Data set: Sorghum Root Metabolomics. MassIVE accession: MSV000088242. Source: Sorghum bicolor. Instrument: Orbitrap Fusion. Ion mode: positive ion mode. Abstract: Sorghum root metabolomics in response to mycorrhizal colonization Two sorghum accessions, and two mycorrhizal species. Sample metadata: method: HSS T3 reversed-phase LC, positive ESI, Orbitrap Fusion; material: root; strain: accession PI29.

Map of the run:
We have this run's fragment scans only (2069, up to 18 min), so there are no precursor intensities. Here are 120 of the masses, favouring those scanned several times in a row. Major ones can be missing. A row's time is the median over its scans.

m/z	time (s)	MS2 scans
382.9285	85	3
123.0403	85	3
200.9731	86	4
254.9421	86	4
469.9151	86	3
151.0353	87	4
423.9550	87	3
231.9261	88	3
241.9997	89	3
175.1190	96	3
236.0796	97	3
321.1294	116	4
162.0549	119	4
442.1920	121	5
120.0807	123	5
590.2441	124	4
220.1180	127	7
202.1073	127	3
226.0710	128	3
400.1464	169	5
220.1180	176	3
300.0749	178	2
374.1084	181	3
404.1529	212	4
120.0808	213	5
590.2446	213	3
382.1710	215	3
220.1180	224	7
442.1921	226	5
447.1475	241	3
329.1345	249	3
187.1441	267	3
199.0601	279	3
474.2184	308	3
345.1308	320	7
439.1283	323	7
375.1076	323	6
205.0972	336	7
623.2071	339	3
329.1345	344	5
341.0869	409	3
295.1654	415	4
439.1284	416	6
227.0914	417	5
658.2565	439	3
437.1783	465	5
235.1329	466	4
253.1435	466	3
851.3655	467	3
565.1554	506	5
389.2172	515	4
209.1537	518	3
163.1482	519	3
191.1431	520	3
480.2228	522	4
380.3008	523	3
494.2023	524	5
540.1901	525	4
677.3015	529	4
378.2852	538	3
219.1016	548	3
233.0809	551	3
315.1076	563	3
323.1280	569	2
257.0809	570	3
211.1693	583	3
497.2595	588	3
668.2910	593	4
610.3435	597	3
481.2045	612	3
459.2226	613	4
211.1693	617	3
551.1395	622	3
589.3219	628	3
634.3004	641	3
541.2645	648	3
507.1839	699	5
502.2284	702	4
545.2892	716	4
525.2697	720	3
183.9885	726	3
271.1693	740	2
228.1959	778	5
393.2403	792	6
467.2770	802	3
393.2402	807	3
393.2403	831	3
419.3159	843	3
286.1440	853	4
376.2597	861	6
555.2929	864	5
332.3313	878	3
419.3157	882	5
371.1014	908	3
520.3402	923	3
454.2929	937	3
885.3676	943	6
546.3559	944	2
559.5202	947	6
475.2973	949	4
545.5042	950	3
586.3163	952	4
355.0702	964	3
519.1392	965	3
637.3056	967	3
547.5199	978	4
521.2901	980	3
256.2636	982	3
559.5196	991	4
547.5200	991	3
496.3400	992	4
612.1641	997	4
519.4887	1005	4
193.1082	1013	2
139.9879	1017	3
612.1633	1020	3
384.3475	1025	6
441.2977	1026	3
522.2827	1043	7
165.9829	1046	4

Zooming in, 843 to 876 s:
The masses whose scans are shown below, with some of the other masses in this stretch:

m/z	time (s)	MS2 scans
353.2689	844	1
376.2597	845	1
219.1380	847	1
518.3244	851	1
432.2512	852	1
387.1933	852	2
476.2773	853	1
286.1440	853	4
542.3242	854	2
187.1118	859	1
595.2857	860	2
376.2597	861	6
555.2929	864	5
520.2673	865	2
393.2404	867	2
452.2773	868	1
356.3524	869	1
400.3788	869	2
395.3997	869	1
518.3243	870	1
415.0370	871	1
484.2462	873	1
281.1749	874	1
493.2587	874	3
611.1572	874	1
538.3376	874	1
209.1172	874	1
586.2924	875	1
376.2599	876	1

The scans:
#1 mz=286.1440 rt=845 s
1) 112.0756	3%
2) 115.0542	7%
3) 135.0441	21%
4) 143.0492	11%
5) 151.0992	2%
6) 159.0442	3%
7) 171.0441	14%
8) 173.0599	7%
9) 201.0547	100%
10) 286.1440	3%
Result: Piperine, C17H19NO3, [M+H]+, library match (level 2). SMILES O=C(C=CC=Cc1ccc2c(c1)OCO2)N1CCCCC1. Class: Alkaloids and derivatives.
Fragment ions: 112.0756: C6H10NO+ from *C(=O)N1CCCCC1 | 115.0542: C9H7+ loss of C8H13NO3 | 135.0441: C8H7O2+ loss of C9H13NO | 143.0492: C10H7O+ loss of C7H13NO2 | 159.0442: C10H7O2+ loss of C7H13NO | 171.0441: C11H7O2+ loss of C6H13NO | 173.0599: C11H9O2+ from *C=CC=Cc1ccc2c(c1)OCO2 | 201.0547: C12H9O3+ from *C(=O)C=CC=Cc1ccc2c(c1)OCO2 | 286.1440: C17H20NO3+ precursor

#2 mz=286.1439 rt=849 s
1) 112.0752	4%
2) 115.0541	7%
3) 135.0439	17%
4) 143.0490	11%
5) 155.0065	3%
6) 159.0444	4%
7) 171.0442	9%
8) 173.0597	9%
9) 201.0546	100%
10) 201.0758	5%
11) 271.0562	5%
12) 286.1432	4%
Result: Piperine, C17H19NO3, [M+H]+, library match (level 2). SMILES O=C(C=CC=Cc1ccc2c(c1)OCO2)N1CCCCC1. Class: Alkaloids and derivatives.
Fragment ions: 112.0752: C6H10NO+ from *C(=O)N1CCCCC1 | 115.0541: C9H7+ loss of C8H13NO3 | 135.0439: C8H7O2+ loss of C9H13NO | 143.0490: C10H7O+ loss of C7H13NO2 | 159.0444: C10H7O2+ loss of C7H13NO | 171.0442: C11H7O2+ loss of C6H13NO | 173.0597: C11H9O2+ from *C=CC=Cc1ccc2c(c1)OCO2 | 201.0546: C12H9O3+ from *C(=O)C=CC=Cc1ccc2c(c1)OCO2 | 286.1432: C17H20NO3+ precursor

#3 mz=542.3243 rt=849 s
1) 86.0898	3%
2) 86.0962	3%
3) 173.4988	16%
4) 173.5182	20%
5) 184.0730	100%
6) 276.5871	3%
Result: The ion is C28H49NO7P+. Likely class: Glycerophospholipids.
Fragment ions: 184.0730: C5H15NO4P+

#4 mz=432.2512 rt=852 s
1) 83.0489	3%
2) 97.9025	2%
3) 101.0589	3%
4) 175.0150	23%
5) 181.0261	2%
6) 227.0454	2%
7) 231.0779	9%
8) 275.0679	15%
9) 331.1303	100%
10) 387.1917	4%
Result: Ranked ion formulas (unconfirmed): C21H39NO6P+ 0.58. Assuming C21H39NO6P+: assigned product ions: 387.1917 C19H32O6P+, 331.1303 C15H24O6P+, 275.0679 C11H16O6P+, 231.0779 C10H16O4P+, 175.0150 C6H8O4P+. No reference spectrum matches.

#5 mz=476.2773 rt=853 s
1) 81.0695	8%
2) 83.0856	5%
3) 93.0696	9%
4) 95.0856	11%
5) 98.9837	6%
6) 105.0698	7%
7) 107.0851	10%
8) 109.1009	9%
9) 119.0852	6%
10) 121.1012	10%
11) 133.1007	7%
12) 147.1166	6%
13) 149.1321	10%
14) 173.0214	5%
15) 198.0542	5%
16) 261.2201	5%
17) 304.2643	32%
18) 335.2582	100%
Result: LPE 18:3, C23H42NO7P, [M+H]+; lysophosphatidylethanolamine by its class-specific fragments.
Fragment ions: 81.0695: C6H9+ | 83.0856: C6H11+ | 93.0696: C7H9+ | 95.0856: C7H11+ | 98.9837: H4O4P+ | 105.0698: C8H9+ | 107.0851: C8H11+ | 109.1009: C8H13+ | 119.0852: C9H11+ | 121.1012: C9H13+ | 133.1007: C10H13+ | 147.1166: C11H15+ | 149.1321: C11H17+ | 173.0214: C3H10O6P+ | 198.0542: C12H8NO2+ | 261.2201: C18H29O+

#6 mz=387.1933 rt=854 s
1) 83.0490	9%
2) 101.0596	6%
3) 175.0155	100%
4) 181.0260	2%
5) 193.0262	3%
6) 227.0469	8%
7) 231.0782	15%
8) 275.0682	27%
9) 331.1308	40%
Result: By mass alone: 101.0596 C5H9O2+, 83.0490 C5H7O+. No confident formula. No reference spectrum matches.

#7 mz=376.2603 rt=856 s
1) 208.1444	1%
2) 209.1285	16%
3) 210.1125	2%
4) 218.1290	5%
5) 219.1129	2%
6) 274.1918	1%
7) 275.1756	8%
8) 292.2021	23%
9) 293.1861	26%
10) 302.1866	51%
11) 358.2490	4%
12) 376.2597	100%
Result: [M+H]+ of C21H33N3O3, probably CC(C)(C)C(=O)Nc1cc(NC(=O)C(C)(C)C)cc(NC(=O)C(C)(C)C)c1.
Fragment ions: 209.1285: C11H17N2O2+ loss of C10H17NO | 210.1125: C11H16NO3+ loss of C10H18N2 | 218.1290: C12H16N3O+ loss of C9H18O2 | 219.1129: C12H15N2O2+ loss of C9H19NO | 293.1861: C16H25N2O3+ loss of C5H9N | 302.1866: C19H26O3+• | 376.2597: C21H34N3O3+ precursor
Possible structures for C21H33N3O3 [M+H]+ (probability): 0.75 CC(C)(C)C(=O)Nc1cc(NC(=O)C(C)(C)C)cc(NC(=O)C(C)(C)C)c1 | 0.25 not listed

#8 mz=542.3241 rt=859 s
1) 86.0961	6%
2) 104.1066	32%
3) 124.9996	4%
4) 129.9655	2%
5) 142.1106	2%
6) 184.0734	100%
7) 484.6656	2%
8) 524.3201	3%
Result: [M+H]+ of LPC 20:5, C28H48NO7P (rule-based lipid annotation). Double-bond position and branching are not determined.
Fragment ions: 86.0961: C5H12N+ | 104.1066: C5H14NO+ | 184.0734: C5H15NO4P+

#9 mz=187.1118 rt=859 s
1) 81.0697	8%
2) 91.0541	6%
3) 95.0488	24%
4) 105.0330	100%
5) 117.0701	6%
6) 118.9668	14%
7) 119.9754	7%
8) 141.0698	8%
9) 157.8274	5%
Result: The ion is C13H15O+.
Fragment ions: 81.0697: C6H9+ loss of C7H6O | 91.0541: C7H7+ loss of C6H8O | 95.0488: C6H7O+ loss of C7H8 | 105.0330: C7H5O+ loss of C6H10 | 117.0701: C9H9+ loss of C4H6O | 141.0698: C11H9+ loss of C2H6O

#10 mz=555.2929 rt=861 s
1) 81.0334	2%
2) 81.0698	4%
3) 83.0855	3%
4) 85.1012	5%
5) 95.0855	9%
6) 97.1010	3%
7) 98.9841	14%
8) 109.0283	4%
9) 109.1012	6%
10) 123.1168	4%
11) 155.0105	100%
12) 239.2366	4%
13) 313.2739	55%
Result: Probably LPI 16:0, C25H49O12P, as [M+H-H2O]+.
Fragment ions: 81.0698: C6H9+ | 85.1012: C6H13+ | 95.0855: C7H11+ | 98.9841: H4O4P+ | 109.1012: C8H13+ | 123.1168: C9H15+ | 155.0105: C3H8O5P+

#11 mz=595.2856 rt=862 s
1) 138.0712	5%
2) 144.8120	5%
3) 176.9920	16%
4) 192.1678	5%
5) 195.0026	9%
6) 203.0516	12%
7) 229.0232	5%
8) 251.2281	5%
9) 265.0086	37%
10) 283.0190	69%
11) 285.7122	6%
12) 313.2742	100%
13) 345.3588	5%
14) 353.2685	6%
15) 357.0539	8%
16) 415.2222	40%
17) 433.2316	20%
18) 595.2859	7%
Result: The ion is C25H49NaO12P+.

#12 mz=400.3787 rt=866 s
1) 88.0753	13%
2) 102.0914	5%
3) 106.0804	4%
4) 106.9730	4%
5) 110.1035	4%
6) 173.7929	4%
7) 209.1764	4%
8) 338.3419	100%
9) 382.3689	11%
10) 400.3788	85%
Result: C24H50NO3+; most likely C24H49NO3 as [M+H]+. No structure assigned.

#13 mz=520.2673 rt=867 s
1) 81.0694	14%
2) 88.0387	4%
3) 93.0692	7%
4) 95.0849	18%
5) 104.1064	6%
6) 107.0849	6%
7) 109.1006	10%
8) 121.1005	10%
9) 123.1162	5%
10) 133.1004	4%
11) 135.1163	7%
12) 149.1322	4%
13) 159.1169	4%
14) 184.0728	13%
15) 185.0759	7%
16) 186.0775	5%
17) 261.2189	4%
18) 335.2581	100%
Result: Tentatively the lipid LPS 18:3 (C24H42NO9P, [M+H]+).
Fragment ions: 81.0694: C6H9+ | 88.0387: C3H6NO2+ | 93.0692: C7H9+ | 95.0849: C7H11+ | 104.1064: C5H14NO+ | 107.0849: C8H11+ | 109.1006: C8H13+ | 121.1005: C9H13+ | 123.1162: C9H15+ | 133.1004: C10H13+ | 135.1163: C10H15+ | 149.1322: C11H17+ | 184.0728: C5H15NO4P+ | 335.2581: C21H35O3+ loss of C3H8NO6P

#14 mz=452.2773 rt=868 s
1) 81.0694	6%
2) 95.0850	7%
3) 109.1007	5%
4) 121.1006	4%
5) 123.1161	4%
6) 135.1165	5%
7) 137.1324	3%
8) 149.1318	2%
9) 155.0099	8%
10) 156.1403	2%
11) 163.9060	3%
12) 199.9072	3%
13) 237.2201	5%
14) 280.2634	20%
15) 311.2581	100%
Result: Lipid: LPE 16:1 (C21H42NO7P, [M+H]+).
Fragment ions: 81.0694: C6H9+ | 95.0850: C7H11+ | 109.1007: C8H13+ | 135.1165: C10H15+ | 155.0099: C3H8O5P+ | 237.2201: C16H29O+ | 280.2634: C18H34NO+ loss of C3H9O6P | 311.2581: C19H35O3+ loss of C2H8NO4P

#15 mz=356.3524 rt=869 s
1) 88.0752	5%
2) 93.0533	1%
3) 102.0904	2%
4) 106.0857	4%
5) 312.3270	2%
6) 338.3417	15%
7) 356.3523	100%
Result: The ion is C22H46NO2+.
Fragment ions: 338.3417: C22H44NO+ loss of H2O | 356.3523: C22H46NO2+ precursor

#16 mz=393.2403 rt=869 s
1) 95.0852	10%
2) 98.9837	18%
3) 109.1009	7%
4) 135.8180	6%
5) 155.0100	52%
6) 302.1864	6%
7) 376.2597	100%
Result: Ion formula probably C19H38O6P+. Some main peaks are unassigned, so the spectrum may be mixed.

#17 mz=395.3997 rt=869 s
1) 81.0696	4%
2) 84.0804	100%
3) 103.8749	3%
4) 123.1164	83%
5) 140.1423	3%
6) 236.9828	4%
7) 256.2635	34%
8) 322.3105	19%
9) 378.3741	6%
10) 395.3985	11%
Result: [M+H]+ of C25H50N2O; probably N-(2,2,6,6-tetramethylpiperidin-4-yl)hexadecanamide, CCCCCCCCCCCCCCCC(=O)NC1CC(C)(C)NC(C)(C)C1 or a near isomer.
Fragment ions: 84.0804: C5H10N+ | 123.1164: C9H15+ | 256.2635: C16H34NO+ loss of C9H17N | 322.3105: C21H40NO+ loss of C4H11N | 395.3985: C25H51N2O+ precursor

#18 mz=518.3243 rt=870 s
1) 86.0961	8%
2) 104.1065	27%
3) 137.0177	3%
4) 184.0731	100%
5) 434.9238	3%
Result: Lipid: LPC 18:3 (C26H48NO7P, [M+H]+).
Fragment ions: 86.0961: C5H12N+ | 104.1065: C5H14NO+ | 184.0731: C5H15NO4P+

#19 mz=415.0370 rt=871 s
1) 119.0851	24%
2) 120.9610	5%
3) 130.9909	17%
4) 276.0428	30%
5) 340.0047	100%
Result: Losses from the precursor: C2H5NO2 to 340.0047. By mass alone: 119.0851 C9H11+. No confident formula. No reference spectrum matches.

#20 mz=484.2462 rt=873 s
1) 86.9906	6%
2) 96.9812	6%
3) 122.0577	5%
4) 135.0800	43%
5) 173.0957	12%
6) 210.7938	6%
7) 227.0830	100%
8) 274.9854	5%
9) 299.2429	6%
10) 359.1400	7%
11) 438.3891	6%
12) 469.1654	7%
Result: C25H39ClNO6+; most likely C25H35ClO6 as [M+NH4]+. No structure assigned. Likely class: Benzene and substituted derivatives.
Fragment ions: 135.0800: C9H11O+ | 173.0957: C12H13O+ | 227.0830: C12H16ClO2+
Possible structures for C25H35ClO6 [M+NH4]+ (probability): 0.19 CC(C)(c1ccc(OCC(O)CCl)cc1)c1ccc(OCC(O)COCCCCO)cc1 | 0.04 CCOCCOCC(O)COc1ccc(C(C)(C)c2ccc(OCC(O)CCl)cc2)cc1 (in silico) | 0.77 not listed

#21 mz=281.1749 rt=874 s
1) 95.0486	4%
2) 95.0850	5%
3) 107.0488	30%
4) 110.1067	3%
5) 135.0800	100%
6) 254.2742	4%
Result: C16H25O4+; most likely C16H24O4 as [M+H]+. No structure assigned.
Fragment ions: 95.0486: C6H7O+ loss of C10H18O3 | 95.0850: C7H11+ loss of C9H14O4 | 107.0488: C7H7O+ loss of C9H18O3 | 135.0800: C9H11O+ loss of C7H14O3

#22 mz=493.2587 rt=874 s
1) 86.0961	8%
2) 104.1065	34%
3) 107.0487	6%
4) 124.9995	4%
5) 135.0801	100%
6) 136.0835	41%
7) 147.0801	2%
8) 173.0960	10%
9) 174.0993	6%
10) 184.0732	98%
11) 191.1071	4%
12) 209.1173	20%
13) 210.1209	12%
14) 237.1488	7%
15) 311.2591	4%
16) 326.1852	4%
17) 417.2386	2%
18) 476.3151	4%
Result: By mass alone: 135.0801 C9H11O+, 107.0487 C7H7O+, 104.1065 C5H14NO+, 86.0961 C5H12N+. Often a marker: 104.1065 (choline); isomers are possible. No confident formula. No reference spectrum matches.

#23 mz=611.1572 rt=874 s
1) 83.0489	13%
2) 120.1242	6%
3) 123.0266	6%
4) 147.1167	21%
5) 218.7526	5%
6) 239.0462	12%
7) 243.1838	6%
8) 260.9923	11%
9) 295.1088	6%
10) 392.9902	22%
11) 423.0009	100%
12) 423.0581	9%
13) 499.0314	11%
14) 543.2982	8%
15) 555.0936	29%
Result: Losses from the precursor: C4H8 to 555.0936. By mass alone: 147.1167 C11H15+, 83.0489 C5H7O+. No confident formula. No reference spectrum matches.

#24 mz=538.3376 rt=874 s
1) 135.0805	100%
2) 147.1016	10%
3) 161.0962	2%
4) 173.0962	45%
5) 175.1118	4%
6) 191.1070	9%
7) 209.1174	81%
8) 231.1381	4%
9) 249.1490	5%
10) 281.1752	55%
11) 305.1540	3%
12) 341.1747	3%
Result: C29H48NO8+; most likely C29H44O8 as [M+NH4]+. No structure assigned. Likely class: Benzene and substituted derivatives.
Fragment ions: 135.0805: C9H11O+ | 147.1016: C7H15O3+ | 173.0962: C12H13O+ | 175.1118: C12H15O+ | 191.1070: C12H15O2+ | 209.1174: C12H17O3+ | 231.1381: C15H19O2+
Possible structures for C29H44O8 [M+NH4]+ (probability): 0.19 COCC(C)OCC(O)COc1ccc(C(C)(C)c2ccc(OCC(O)COC(C)COC)cc2)cc1 (in silico) | 0.81 not listed

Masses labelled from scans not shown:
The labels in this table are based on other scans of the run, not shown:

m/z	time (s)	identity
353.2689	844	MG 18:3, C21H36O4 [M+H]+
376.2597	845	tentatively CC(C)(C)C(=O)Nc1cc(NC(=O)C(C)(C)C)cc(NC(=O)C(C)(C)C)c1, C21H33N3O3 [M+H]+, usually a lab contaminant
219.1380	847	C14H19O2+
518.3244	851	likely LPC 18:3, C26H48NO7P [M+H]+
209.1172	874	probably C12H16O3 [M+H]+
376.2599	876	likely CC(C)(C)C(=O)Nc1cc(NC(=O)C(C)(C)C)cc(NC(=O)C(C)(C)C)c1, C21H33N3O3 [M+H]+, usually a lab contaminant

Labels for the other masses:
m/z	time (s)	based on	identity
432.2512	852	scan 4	not assigned
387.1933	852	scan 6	not assigned
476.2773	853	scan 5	LPE 18:3, C23H42NO7P [M+H]+
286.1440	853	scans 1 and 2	putatively Piperine, C17H19NO3 [M+H]+
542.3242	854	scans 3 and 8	LPC 20:5, C28H48NO7P [M+H]+
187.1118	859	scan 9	C13H15O+
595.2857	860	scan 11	probably C25H49NaO12P+
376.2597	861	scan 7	likely CC(C)(C)C(=O)Nc1cc(NC(=O)C(C)(C)C)cc(NC(=O)C(C)(C)C)c1, C21H33N3O3 [M+H]+, usually a lab contaminant
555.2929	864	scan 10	likely LPI 16:0, C25H49O12P [M+H-H2O]+
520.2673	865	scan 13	tentatively LPS 18:3, C24H42NO9P [M+H]+
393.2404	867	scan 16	tentatively C19H38O6P+ (the spectrum may be mixed)
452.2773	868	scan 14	LPE 16:1, C21H42NO7P [M+H]+
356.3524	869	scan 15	C22H46NO2+
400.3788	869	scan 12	probably C24H49NO3 [M+H]+
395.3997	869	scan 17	likely N-(2,2,6,6-tetramethylpiperidin-4-yl)hexadecanamide or an isomer, C25H50N2O [M+H]+, usually a lab contaminant
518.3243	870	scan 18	LPC 18:3, C26H48NO7P [M+H]+
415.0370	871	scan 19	not assigned
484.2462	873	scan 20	probably C25H35ClO6 [M+NH4]+
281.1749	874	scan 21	probably C16H24O4 [M+H]+
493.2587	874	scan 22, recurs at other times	not assigned (perhaps background, or a peak's tail)
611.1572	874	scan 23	not assigned
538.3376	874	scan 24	probably C29H44O8 [M+NH4]+
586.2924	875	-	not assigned